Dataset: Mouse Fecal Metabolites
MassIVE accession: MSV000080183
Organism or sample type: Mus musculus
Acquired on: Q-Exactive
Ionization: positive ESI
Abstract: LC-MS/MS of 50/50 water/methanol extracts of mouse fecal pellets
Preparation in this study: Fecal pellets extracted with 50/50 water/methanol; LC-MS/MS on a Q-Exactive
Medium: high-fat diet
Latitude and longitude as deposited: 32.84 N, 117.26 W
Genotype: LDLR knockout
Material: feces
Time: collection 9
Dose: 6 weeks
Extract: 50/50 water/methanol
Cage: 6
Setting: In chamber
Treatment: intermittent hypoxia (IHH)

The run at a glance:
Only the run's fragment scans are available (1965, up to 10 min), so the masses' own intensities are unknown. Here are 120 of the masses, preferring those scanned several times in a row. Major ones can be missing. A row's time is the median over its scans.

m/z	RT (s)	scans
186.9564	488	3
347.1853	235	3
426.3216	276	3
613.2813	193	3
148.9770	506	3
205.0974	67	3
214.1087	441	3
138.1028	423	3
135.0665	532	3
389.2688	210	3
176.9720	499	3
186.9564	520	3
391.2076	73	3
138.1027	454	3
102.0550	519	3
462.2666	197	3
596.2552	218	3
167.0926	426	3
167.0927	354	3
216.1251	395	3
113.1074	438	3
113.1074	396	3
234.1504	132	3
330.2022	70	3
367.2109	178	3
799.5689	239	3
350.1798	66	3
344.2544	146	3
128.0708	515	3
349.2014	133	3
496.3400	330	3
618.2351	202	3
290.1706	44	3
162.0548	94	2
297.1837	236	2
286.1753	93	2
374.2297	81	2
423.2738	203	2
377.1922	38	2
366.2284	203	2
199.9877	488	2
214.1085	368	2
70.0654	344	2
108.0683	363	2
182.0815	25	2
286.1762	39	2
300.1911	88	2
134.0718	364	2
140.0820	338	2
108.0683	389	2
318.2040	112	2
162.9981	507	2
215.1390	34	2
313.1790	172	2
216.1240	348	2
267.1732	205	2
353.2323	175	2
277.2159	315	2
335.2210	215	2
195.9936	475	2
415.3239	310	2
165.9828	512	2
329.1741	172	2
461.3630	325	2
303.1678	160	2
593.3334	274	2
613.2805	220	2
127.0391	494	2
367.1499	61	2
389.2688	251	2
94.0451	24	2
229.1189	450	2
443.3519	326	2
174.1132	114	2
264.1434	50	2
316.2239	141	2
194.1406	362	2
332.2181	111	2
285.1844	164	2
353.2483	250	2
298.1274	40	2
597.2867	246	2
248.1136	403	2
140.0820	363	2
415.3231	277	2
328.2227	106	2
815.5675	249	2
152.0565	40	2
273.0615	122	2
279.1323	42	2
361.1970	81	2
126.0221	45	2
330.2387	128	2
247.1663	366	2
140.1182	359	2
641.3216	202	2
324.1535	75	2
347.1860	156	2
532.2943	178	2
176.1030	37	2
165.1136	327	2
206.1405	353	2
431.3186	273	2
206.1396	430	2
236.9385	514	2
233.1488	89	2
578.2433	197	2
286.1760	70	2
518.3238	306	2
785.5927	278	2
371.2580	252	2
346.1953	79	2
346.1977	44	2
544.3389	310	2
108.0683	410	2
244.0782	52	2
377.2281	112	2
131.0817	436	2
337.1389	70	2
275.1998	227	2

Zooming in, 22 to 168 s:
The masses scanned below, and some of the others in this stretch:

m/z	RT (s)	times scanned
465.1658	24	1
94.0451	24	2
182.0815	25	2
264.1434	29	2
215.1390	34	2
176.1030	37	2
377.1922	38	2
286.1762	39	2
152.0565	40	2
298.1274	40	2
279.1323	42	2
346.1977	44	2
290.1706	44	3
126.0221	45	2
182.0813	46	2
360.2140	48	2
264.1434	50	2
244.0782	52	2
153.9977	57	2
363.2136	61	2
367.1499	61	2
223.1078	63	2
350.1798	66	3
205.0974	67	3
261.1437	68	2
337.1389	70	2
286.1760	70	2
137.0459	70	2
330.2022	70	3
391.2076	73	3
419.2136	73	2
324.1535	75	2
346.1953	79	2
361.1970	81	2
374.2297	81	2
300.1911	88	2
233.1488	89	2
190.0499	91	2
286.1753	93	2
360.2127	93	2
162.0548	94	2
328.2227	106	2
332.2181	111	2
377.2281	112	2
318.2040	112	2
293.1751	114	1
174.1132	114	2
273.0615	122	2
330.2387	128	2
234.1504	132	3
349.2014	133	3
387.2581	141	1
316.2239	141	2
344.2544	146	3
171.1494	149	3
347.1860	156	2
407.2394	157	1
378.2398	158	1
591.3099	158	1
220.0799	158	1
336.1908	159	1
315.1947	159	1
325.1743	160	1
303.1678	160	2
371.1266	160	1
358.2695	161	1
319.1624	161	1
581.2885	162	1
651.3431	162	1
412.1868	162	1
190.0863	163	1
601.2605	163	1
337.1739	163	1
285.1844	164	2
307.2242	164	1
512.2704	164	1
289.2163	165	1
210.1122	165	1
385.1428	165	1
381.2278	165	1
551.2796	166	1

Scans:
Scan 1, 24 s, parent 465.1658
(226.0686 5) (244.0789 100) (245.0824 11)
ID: Ion formula probably C16H30N2NaO12+.
Assigned peaks: 226.0686: C8H13NNaO5+; 244.0789: C8H15NNaO6+

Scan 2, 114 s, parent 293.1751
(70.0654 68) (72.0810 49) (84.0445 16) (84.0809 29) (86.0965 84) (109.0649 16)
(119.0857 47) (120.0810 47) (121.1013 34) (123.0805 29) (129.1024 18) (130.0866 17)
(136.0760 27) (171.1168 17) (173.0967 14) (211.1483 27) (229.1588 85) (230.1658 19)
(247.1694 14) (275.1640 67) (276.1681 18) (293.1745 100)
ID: Formula only (level 4): C18H20N4, [M+H]+.
Assigned peaks: 70.0654: C4H8N+; 72.0810: C4H10N+; 84.0809: C5H10N+; 86.0965: C5H12N+; 119.0857: C9H11+; 120.0810: C8H10N+; 121.1013: C9H13+; 171.1168: C13H15+; 211.1483: C16H19+ (loss of C2H2N4); 229.1588: C14H19N3+•; 293.1745: precursor

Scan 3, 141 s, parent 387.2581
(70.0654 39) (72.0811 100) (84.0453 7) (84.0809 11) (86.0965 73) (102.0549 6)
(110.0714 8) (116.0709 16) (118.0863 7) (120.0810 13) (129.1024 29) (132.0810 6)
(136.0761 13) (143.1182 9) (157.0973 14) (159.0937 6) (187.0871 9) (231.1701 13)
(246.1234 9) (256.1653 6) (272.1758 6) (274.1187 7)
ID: C18H35N4O5+; most likely C18H34N4O5 as [M+H]+. No structure assigned.
Assigned peaks: 70.0654: C4H8N+; 72.0811: C4H10N+; 84.0453: C4H6NO+; 84.0809: C5H10N+; 86.0965: C5H12N+; 102.0549: C4H8NO2+; 110.0714: C5H8N3+; 116.0709: C5H10NO2+; 118.0863: C5H12NO2+; 120.0810: C8H10N+; 129.1024: C6H13N2O+; 132.0810: C9H10N+; 136.0761: C8H10NO+; 143.1182: C7H15N2O+; 157.0973: C7H13N2O2+; 187.0871: C11H11N2O+; 231.1701: C11H23N2O3+; 256.1653: C12H22N3O3+; 272.1758: C16H22N3O+
Ranked candidates for C18H34N4O5 [M+H]+: CCC(C)C(NC(=O)C(NC(=O)C(NC(=O)CN)C(C)C)C(C)C)C(=O)O (in silico) 0.08; CC(C)CC(NC(=O)C(NC(=O)C(NC(=O)CN)C(C)C)C(C)C)C(=O)O (in silico) 0.03; other 0.89

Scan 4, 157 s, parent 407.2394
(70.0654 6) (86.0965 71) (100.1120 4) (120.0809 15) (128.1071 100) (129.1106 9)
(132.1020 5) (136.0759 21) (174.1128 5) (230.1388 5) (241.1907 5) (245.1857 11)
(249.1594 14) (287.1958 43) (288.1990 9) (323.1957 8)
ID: Mass differences fit C6H10O5 to 245.1857. Fragments with one fitting formula: 120.0809 C8H10N+, 86.0965 C5H12N+, 70.0654 C4H8N+. Often a marker: 120.0809 (phenylalanine immonium), 86.0965 (leucine or isoleucine immonium); isomers are possible. Tentative formulas, best first: C18H35N2O8+, score 0.11. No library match.

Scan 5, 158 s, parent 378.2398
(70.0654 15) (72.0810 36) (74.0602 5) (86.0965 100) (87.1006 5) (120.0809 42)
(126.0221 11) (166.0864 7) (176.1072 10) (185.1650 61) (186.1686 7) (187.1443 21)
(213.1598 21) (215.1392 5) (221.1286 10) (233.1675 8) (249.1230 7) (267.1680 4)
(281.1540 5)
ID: C20H32N3O4+; most likely C20H31N3O4 as [M+H]+. No structure assigned.
Assigned peaks: 70.0654: C4H8N+; 72.0810: C4H10N+; 74.0602: C3H8NO+; 86.0965: C5H12N+; 120.0809: C8H10N+; 166.0864: C9H12NO2+; 176.1072: C11H14NO+; 185.1650: C10H21N2O+; 187.1443: C9H19N2O2+; 213.1598: C11H21N2O2+; 215.1392: C10H19N2O3+; 221.1286: C12H17N2O2+; 249.1230: C13H17N2O3+; 281.1540: C19H21O2+
Ranked candidates for C20H31N3O4 [M+H]+: Val-Leu-Phe, CC(C)CC(NC(=O)C(N)C(C)C)C(=O)NC(Cc1ccccc1)C(=O)O 0.19; Val-Ile-Phe, CCC(C)C(NC(=O)C(N)C(C)C)C(=O)NC(Cc1ccccc1)C(=O)O 0.08; other 0.73

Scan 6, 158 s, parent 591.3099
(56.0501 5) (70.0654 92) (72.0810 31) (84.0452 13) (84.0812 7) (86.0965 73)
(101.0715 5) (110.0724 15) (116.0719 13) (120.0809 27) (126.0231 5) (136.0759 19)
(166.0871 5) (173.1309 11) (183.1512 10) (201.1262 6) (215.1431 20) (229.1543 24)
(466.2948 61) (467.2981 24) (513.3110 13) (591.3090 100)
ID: Fragments with one fitting formula: 166.0871 C9H12NO2+, 120.0809 C8H10N+, 86.0965 C5H12N+, 84.0812 C5H10N+, 84.0452 C4H6NO+, 72.0810 C4H10N+, 70.0654 C4H8N+, 56.0501 C3H6N+. Often a marker: 120.0809 (phenylalanine immonium), 86.0965 (leucine or isoleucine immonium), 70.0654 (proline immonium); isomers are possible. Tentative formulas, best first: C31H47N2O7S+, score 0.09. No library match.

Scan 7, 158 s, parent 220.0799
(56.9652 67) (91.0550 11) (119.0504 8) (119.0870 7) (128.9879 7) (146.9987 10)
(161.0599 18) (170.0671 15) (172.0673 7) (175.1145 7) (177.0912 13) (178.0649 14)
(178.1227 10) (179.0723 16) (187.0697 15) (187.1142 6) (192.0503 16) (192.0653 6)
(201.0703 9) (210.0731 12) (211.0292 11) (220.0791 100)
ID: Fragments with one fitting formula: 91.0550 C7H7+. Often a marker: 91.0550 (benzyl or tropylium); isomers are possible. Formula: undetermined. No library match.

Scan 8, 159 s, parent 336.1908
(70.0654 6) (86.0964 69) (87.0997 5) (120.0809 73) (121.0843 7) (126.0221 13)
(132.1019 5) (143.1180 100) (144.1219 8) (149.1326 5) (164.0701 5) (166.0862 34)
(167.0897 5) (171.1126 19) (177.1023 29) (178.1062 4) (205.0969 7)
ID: Tentatively Gly-Leu-Phe, CC(C)CC(NC(=O)CN)C(=O)NC(Cc1ccccc1)C(=O)O or a related isomer (C17H25N3O4, [M+H]+).
Assigned peaks: 70.0654: C4H8N+; 86.0964: C5H12N+; 120.0809: C8H10N+; 132.1019: C6H14NO2+; 143.1180: C7H15N2O+; 149.1326: C11H17+; 164.0701: C9H10NO2+; 166.0862: C9H12NO2+; 171.1126: C8H15N2O2+; 177.1023: C10H13N2O+; 205.0969: C11H13N2O2+
Ranked candidates for C17H25N3O4 [M+H]+: Gly-Leu-Phe, CC(C)CC(NC(=O)CN)C(=O)NC(Cc1ccccc1)C(=O)O 0.29; Gly-Phe-Leu, CC(C)CC(NC(=O)C(Cc1ccccc1)NC(=O)CN)C(=O)O 0.05; Gly-Phe-Ile, CCC(C)C(NC(=O)C(Cc1ccccc1)NC(=O)CN)C(=O)O 0.05; Gly-Ile-Phe, CCC(C)C(NC(=O)CN)C(=O)NC(Cc1ccccc1)C(=O)O 0.05; other 0.56

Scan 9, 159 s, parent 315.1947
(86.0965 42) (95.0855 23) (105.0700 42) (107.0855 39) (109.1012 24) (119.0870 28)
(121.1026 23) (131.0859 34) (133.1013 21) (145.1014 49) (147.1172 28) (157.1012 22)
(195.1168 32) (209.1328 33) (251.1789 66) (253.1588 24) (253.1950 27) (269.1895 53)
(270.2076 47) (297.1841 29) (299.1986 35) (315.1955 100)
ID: Mass differences fit H2O to 297.1841, CH2O2 to 269.1895, CH2O2 + H2O to 251.1789. Fragments with one fitting formula: 157.1012 C12H13+, 147.1172 C11H15+, 145.1014 C11H13+, 133.1013 C10H13+, 131.0859 C10H11+, 109.1012 C8H13+, 107.0855 C8H11+, 105.0700 C8H9+, 95.0855 C7H11+, 86.0965 C5H12N+. Often a marker: 86.0965 (leucine or isoleucine immonium); isomers are possible. Formula: undetermined. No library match.

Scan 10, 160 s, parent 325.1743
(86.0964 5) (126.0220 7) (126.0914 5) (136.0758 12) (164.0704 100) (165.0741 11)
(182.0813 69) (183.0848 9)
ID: Tentative formulas, best first: C16H25N2O5+, score 0.11. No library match.

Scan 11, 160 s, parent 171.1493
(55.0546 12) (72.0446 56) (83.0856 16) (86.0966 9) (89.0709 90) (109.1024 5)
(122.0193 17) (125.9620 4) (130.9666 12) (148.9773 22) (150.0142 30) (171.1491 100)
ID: Tentatively 3-Cyclohexyl-1,1-dimethylurea, CN(C)C(=O)NC1CCCCC1 (C9H18N2O, [M+H]+).
Assigned peaks: 55.0546: C4H7+; 72.0446: C3H6NO+ (loss of C6H13N); 83.0856: C6H11+ (loss of C3H8N2O); 86.0966: C5H12N+ (loss of C4H7NO); 89.0709: C3H9N2O+ (loss of C6H10); 171.1491: precursor
Ranked candidates for C9H18N2O [M+H]+: 3-Cyclohexyl-1,1-dimethylurea, CN(C)C(=O)NC1CCCCC1 0.62; other 0.38

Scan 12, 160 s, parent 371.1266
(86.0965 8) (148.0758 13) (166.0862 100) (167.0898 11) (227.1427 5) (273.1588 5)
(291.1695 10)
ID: Mass differences fit SO3 to 291.1695. Fragments with one fitting formula: 86.0965 C5H12N+. Tentative formulas, best first: C16H23N2O6S+, score 0.27. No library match.

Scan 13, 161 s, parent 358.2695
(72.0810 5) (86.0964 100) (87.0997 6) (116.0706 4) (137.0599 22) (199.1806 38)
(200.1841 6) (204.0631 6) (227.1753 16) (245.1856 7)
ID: C18H36N3O4+; most likely C18H35N3O4 as [M+H]+. No structure assigned.
Assigned peaks: 72.0810: C4H10N+; 86.0964: C5H12N+; 116.0706: C5H10NO2+; 137.0599: C8H9O2+; 199.1806: C11H23N2O+; 227.1753: C12H23N2O2+; 245.1856: C12H25N2O3+
Ranked candidates for C18H35N3O4 [M+H]+: Leu-leu-leu, CC(C)CC(N)C(=O)NC(CC(C)C)C(=O)NC(CC(C)C)C(=O)O 0.15; Ile-Ile-Ile, CCC(C)C(N)C(=O)NC(C(=O)NC(C(=O)O)C(C)CC)C(C)CC 0.04; other 0.81

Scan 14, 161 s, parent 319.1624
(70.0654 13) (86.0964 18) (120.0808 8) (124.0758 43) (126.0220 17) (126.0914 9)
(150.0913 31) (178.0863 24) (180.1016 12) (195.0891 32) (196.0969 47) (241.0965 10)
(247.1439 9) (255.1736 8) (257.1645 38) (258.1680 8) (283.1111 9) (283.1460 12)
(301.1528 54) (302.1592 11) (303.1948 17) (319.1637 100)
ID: Ion formula probably C15H24N2NaO4+. This ion alone may not settle the call.
Assigned peaks: 70.0654: C4H8N+; 86.0964: C5H12N+; 120.0808: C8H10N+; 124.0758: C7H10NO+; 126.0914: C7H12NO+; 150.0913: C9H12NO+; 178.0863: C10H12NO2+; 180.1016: C10H14NO2+; 195.0891: C10H13NO3+•; 196.0969: C10H14NO3+; 247.1439: C14H19N2O2+; 301.1528: C15H22N2NaO3+ (loss of H2O); 302.1592: C15H23N2NaO3+•; 319.1637: precursor

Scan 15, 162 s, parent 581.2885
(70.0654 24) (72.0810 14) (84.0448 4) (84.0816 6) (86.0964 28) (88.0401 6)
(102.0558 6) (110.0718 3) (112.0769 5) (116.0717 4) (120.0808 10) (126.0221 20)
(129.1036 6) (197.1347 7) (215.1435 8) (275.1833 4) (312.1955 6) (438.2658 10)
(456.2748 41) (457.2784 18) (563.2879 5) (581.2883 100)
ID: Fragments with one fitting formula: 120.0808 C8H10N+, 102.0558 C4H8NO2+, 88.0401 C3H6NO2+, 86.0964 C5H12N+, 84.0816 C5H10N+, 84.0448 C4H6NO+, 72.0810 C4H10N+, 70.0654 C4H8N+. Often a marker: 120.0808 (phenylalanine immonium), 86.0964 (leucine or isoleucine immonium), 70.0654 (proline immonium); isomers are possible. Formula: undetermined. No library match.

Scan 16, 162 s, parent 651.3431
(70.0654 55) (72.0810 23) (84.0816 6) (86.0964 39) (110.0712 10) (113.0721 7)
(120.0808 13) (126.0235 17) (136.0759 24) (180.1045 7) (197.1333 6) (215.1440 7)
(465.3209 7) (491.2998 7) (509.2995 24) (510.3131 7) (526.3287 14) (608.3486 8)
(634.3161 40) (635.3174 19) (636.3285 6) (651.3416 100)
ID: Mass differences fit NH3 to 634.3161. Fragments with one fitting formula: 120.0808 C8H10N+, 86.0964 C5H12N+, 84.0816 C5H10N+, 72.0810 C4H10N+, 70.0654 C4H8N+. Often a marker: 120.0808 (phenylalanine immonium), 86.0964 (leucine or isoleucine immonium), 70.0654 (proline immonium); isomers are possible. Formula: undetermined. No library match.

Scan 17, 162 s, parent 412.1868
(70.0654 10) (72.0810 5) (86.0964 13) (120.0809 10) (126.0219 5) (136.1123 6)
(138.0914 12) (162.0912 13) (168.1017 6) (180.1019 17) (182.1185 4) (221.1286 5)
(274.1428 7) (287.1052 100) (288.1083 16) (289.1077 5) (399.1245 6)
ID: Tentative formulas, best first: C22H26N3O5+, score 0.62. If right, neutral C22H25N3O5, [M+H]+. Under C22H26N3O5+: fragment formulas: 287.1052 C20H15O2+, 274.1428 C16H20NO3+, 221.1286 C12H17N2O2+, 182.1185 C10H16NO2+, 180.1019 C10H14NO2+, 168.1017 C9H14NO2+, 162.0912 C10H12NO+, 138.0914 C8H12NO+, 136.1123 C9H14N+, 120.0809 C8H10N+, 86.0964 C5H12N+, 72.0810 C4H10N+, 70.0654 C4H8N+. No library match.

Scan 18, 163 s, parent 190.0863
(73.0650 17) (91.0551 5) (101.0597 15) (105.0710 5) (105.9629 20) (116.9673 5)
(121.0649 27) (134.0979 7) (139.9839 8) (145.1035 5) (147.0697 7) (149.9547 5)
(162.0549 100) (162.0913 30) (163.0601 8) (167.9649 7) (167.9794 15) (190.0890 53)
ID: Mass differences fit CO to 162.0913, C2H4 to 162.0549. Tentative formulas, best first: C11H12NO2+, score 0.85. If right, neutral C11H11NO2, [M+H]+. Under C11H12NO2+: fragment formulas: 162.0913 C10H12NO+, 162.0549 C9H8NO2+, 121.0649 C8H9O+, 101.0597 C5H9O2+, 91.0551 C7H7+. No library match.

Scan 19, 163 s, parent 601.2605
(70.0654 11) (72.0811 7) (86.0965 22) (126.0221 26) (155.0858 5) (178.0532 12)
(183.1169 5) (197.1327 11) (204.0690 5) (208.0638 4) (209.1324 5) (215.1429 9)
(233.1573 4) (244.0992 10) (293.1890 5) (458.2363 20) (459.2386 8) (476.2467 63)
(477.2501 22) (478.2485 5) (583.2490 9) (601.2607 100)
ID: Mass differences fit H2O to 583.2490. Fragments with one fitting formula: 155.0858 C12H11+, 86.0965 C5H12N+, 72.0811 C4H10N+, 70.0654 C4H8N+. Often a marker: 86.0965 (leucine or isoleucine immonium), 70.0654 (proline immonium); isomers are possible. Tentative formulas, best first: C27H41N2O13+, score 0.20. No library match.

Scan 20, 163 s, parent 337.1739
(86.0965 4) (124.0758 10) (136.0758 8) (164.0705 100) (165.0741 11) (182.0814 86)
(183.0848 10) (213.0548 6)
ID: Ion formula probably C17H25N2O5+. A better scan would help confirm this.
Assigned peaks: 86.0965: C5H12N+; 124.0758: C7H10NO+; 136.0758: C8H10NO+; 164.0705: C9H10NO2+; 182.0814: C9H12NO3+

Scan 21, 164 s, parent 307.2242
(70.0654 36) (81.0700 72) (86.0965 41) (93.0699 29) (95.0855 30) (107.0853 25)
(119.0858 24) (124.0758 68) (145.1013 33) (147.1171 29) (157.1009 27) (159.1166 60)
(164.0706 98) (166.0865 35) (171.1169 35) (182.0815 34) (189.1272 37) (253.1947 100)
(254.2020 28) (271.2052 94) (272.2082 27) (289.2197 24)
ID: Fragments with one fitting formula: 107.0853 C8H11+, 95.0855 C7H11+, 93.0699 C7H9+, 86.0965 C5H12N+, 81.0700 C6H9+, 70.0654 C4H8N+. Often a marker: 86.0965 (leucine or isoleucine immonium), 70.0654 (proline immonium); isomers are possible. Formula: undetermined. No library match.

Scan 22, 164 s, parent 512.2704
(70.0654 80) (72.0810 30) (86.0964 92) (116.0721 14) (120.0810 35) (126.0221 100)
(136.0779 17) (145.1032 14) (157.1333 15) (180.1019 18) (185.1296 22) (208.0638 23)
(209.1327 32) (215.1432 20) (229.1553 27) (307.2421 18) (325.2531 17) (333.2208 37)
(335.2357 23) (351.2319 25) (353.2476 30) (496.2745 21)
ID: Ion formula probably C26H42NO7S+. A better scan would help confirm this.
Assigned peaks: 70.0654: C4H8N+; 72.0810: C4H10N+; 86.0964: C5H12N+; 120.0810: C8H10N+; 126.0221: C2H8NO3S+; 180.1019: C10H14NO2+; 208.0638: C7H14NO4S+; 209.1327: C16H17+; 215.1432: C15H19O+; 307.2421: C23H31+; 325.2531: C23H33O+; 333.2208: C24H29O+; 335.2357: C24H31O+; 351.2319: C24H31O2+; 353.2476: C24H33O2+

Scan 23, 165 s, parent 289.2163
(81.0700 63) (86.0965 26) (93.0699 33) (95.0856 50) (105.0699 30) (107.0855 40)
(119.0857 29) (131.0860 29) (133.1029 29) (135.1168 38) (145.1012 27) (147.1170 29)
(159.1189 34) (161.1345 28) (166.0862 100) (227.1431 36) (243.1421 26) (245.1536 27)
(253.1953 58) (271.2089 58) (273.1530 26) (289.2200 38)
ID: Mass differences fit 2 H2O to 253.1953. Fragments with one fitting formula: 147.1170 C11H15+, 145.1012 C11H13+, 135.1168 C10H15+, 131.0860 C10H11+, 119.0857 C9H11+, 107.0855 C8H11+, 105.0699 C8H9+, 95.0856 C7H11+, 93.0699 C7H9+, 86.0965 C5H12N+, 81.0700 C6H9+. Often a marker: 86.0965 (leucine or isoleucine immonium); isomers are possible. Formula: undetermined. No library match.

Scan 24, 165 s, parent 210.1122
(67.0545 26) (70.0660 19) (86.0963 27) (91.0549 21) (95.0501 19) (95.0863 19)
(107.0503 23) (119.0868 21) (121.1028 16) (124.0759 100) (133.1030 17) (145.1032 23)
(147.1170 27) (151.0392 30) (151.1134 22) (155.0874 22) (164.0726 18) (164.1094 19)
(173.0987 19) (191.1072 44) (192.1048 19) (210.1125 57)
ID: Composition C11H16NO3+; not identified further.

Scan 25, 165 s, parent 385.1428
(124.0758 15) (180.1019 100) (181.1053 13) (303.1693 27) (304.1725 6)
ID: Tentative formulas, best first: C17H25N2O6S+, score 0.40. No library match.

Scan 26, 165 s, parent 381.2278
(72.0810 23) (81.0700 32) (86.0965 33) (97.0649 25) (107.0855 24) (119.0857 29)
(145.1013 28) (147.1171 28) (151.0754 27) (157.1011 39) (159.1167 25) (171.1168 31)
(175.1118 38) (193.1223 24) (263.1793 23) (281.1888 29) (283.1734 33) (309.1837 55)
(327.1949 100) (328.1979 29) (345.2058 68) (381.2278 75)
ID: Mass differences fit 2 H2O to 345.2058, 3 H2O to 327.1949. Fragments with one fitting formula: 171.1168 C13H15+, 159.1167 C12H15+, 157.1011 C12H13+, 147.1171 C11H15+, 145.1013 C11H13+, 119.0857 C9H11+, 107.0855 C8H11+, 86.0965 C5H12N+, 81.0700 C6H9+, 72.0810 C4H10N+. Often a marker: 86.0965 (leucine or isoleucine immonium); isomers are possible. Tentative formulas, best first: C22H29N4O2+, score 0.27. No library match.

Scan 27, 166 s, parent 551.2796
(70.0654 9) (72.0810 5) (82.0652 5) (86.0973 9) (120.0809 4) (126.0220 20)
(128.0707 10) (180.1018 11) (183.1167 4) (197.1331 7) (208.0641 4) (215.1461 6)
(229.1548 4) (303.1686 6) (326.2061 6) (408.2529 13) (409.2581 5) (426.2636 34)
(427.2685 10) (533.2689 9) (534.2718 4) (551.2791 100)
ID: Ion formula probably C25H39N6O8+. This spectrum alone may not be enough to confirm it.
Assigned peaks: 70.0654: C4H8N+; 72.0810: C4H10N+; 82.0652: C5H8N+; 86.0973: C5H12N+; 120.0809: C8H10N+; 128.0707: C6H10NO2+; 180.1018: C10H14NO2+; 183.1167: C14H15+; 197.1331: C15H17+; 208.0641: C13H8N2O+•; 229.1548: C11H21N2O3+; 533.2689: C25H37N6O7+ (loss of H2O); 551.2791: precursor
Ranked candidates for C25H38N6O8 [M+H]+: CC(C)CC(N)C(=O)NC(CCC(N)=O)C(=O)NCC(=O)NC(Cc1ccccc1)C(=O)NC(CO)C(=O)O (in silico) 0.11; other 0.89

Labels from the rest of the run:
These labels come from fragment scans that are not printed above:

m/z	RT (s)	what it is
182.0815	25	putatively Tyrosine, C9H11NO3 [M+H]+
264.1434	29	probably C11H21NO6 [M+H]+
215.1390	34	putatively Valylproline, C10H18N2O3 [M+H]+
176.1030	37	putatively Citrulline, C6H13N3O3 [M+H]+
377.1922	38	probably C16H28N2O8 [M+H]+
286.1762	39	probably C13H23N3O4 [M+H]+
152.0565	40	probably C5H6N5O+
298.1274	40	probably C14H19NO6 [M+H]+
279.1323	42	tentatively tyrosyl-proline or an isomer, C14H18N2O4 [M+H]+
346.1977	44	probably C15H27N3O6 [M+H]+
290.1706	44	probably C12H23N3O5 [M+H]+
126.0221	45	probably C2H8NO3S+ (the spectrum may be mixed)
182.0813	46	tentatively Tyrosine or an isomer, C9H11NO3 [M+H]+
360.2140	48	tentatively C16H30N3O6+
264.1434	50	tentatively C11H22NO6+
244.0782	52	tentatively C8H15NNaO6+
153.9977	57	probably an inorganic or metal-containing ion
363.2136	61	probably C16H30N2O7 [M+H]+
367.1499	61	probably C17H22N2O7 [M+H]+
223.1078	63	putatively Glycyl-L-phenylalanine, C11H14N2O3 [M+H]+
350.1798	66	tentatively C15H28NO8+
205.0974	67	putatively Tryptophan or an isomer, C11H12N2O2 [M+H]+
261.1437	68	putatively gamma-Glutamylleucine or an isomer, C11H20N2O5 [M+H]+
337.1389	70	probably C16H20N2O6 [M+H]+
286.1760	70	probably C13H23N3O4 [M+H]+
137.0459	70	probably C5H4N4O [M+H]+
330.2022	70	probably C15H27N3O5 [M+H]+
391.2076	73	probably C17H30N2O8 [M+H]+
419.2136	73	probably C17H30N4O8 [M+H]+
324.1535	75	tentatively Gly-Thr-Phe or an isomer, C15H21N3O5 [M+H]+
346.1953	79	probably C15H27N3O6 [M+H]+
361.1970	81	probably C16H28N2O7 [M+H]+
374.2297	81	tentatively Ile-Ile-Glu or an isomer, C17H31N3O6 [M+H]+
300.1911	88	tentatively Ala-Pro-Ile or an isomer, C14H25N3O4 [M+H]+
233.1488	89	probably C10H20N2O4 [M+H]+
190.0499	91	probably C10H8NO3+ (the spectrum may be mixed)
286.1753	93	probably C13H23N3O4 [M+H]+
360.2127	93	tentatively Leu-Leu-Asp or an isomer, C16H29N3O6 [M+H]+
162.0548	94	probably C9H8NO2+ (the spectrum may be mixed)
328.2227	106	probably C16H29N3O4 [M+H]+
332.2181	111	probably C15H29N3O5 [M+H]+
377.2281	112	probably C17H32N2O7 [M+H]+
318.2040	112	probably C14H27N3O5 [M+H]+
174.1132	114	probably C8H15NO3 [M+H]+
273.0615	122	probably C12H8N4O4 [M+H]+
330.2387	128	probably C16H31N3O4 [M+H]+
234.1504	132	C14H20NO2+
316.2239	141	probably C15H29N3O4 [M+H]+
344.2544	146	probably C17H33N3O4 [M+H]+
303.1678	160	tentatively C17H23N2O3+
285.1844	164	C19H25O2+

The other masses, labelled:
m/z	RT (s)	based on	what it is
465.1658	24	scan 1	tentatively C16H30N2NaO12+
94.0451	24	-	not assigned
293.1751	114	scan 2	probably C18H20N4 [M+H]+
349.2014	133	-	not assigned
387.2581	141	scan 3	probably C18H34N4O5 [M+H]+
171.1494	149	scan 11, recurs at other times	tentatively 3-Cyclohexyl-1,1-dimethylurea, C9H18N2O [M+H]+ (perhaps background, or a peak's tail)
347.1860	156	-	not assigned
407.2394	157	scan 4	not assigned
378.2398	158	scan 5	probably C20H31N3O4 [M+H]+
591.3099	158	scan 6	not assigned
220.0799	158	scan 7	not assigned
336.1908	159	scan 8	tentatively Gly-Leu-Phe or an isomer, C17H25N3O4 [M+H]+
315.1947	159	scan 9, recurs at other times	not assigned (perhaps background, or a peak's tail)
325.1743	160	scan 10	not assigned
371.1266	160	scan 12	not assigned
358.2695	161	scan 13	probably C18H35N3O4 [M+H]+
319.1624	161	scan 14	tentatively C15H24N2NaO4+
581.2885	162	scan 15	not assigned
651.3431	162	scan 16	not assigned
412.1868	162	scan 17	not assigned
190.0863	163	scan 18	not assigned
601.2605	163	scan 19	not assigned
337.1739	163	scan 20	tentatively C17H25N2O5+
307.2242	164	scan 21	not assigned
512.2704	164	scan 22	tentatively C26H42NO7S+
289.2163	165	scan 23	not assigned
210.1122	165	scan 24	probably C11H16NO3+
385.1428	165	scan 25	not assigned
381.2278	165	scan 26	not assigned
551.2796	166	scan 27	tentatively C25H39N6O8+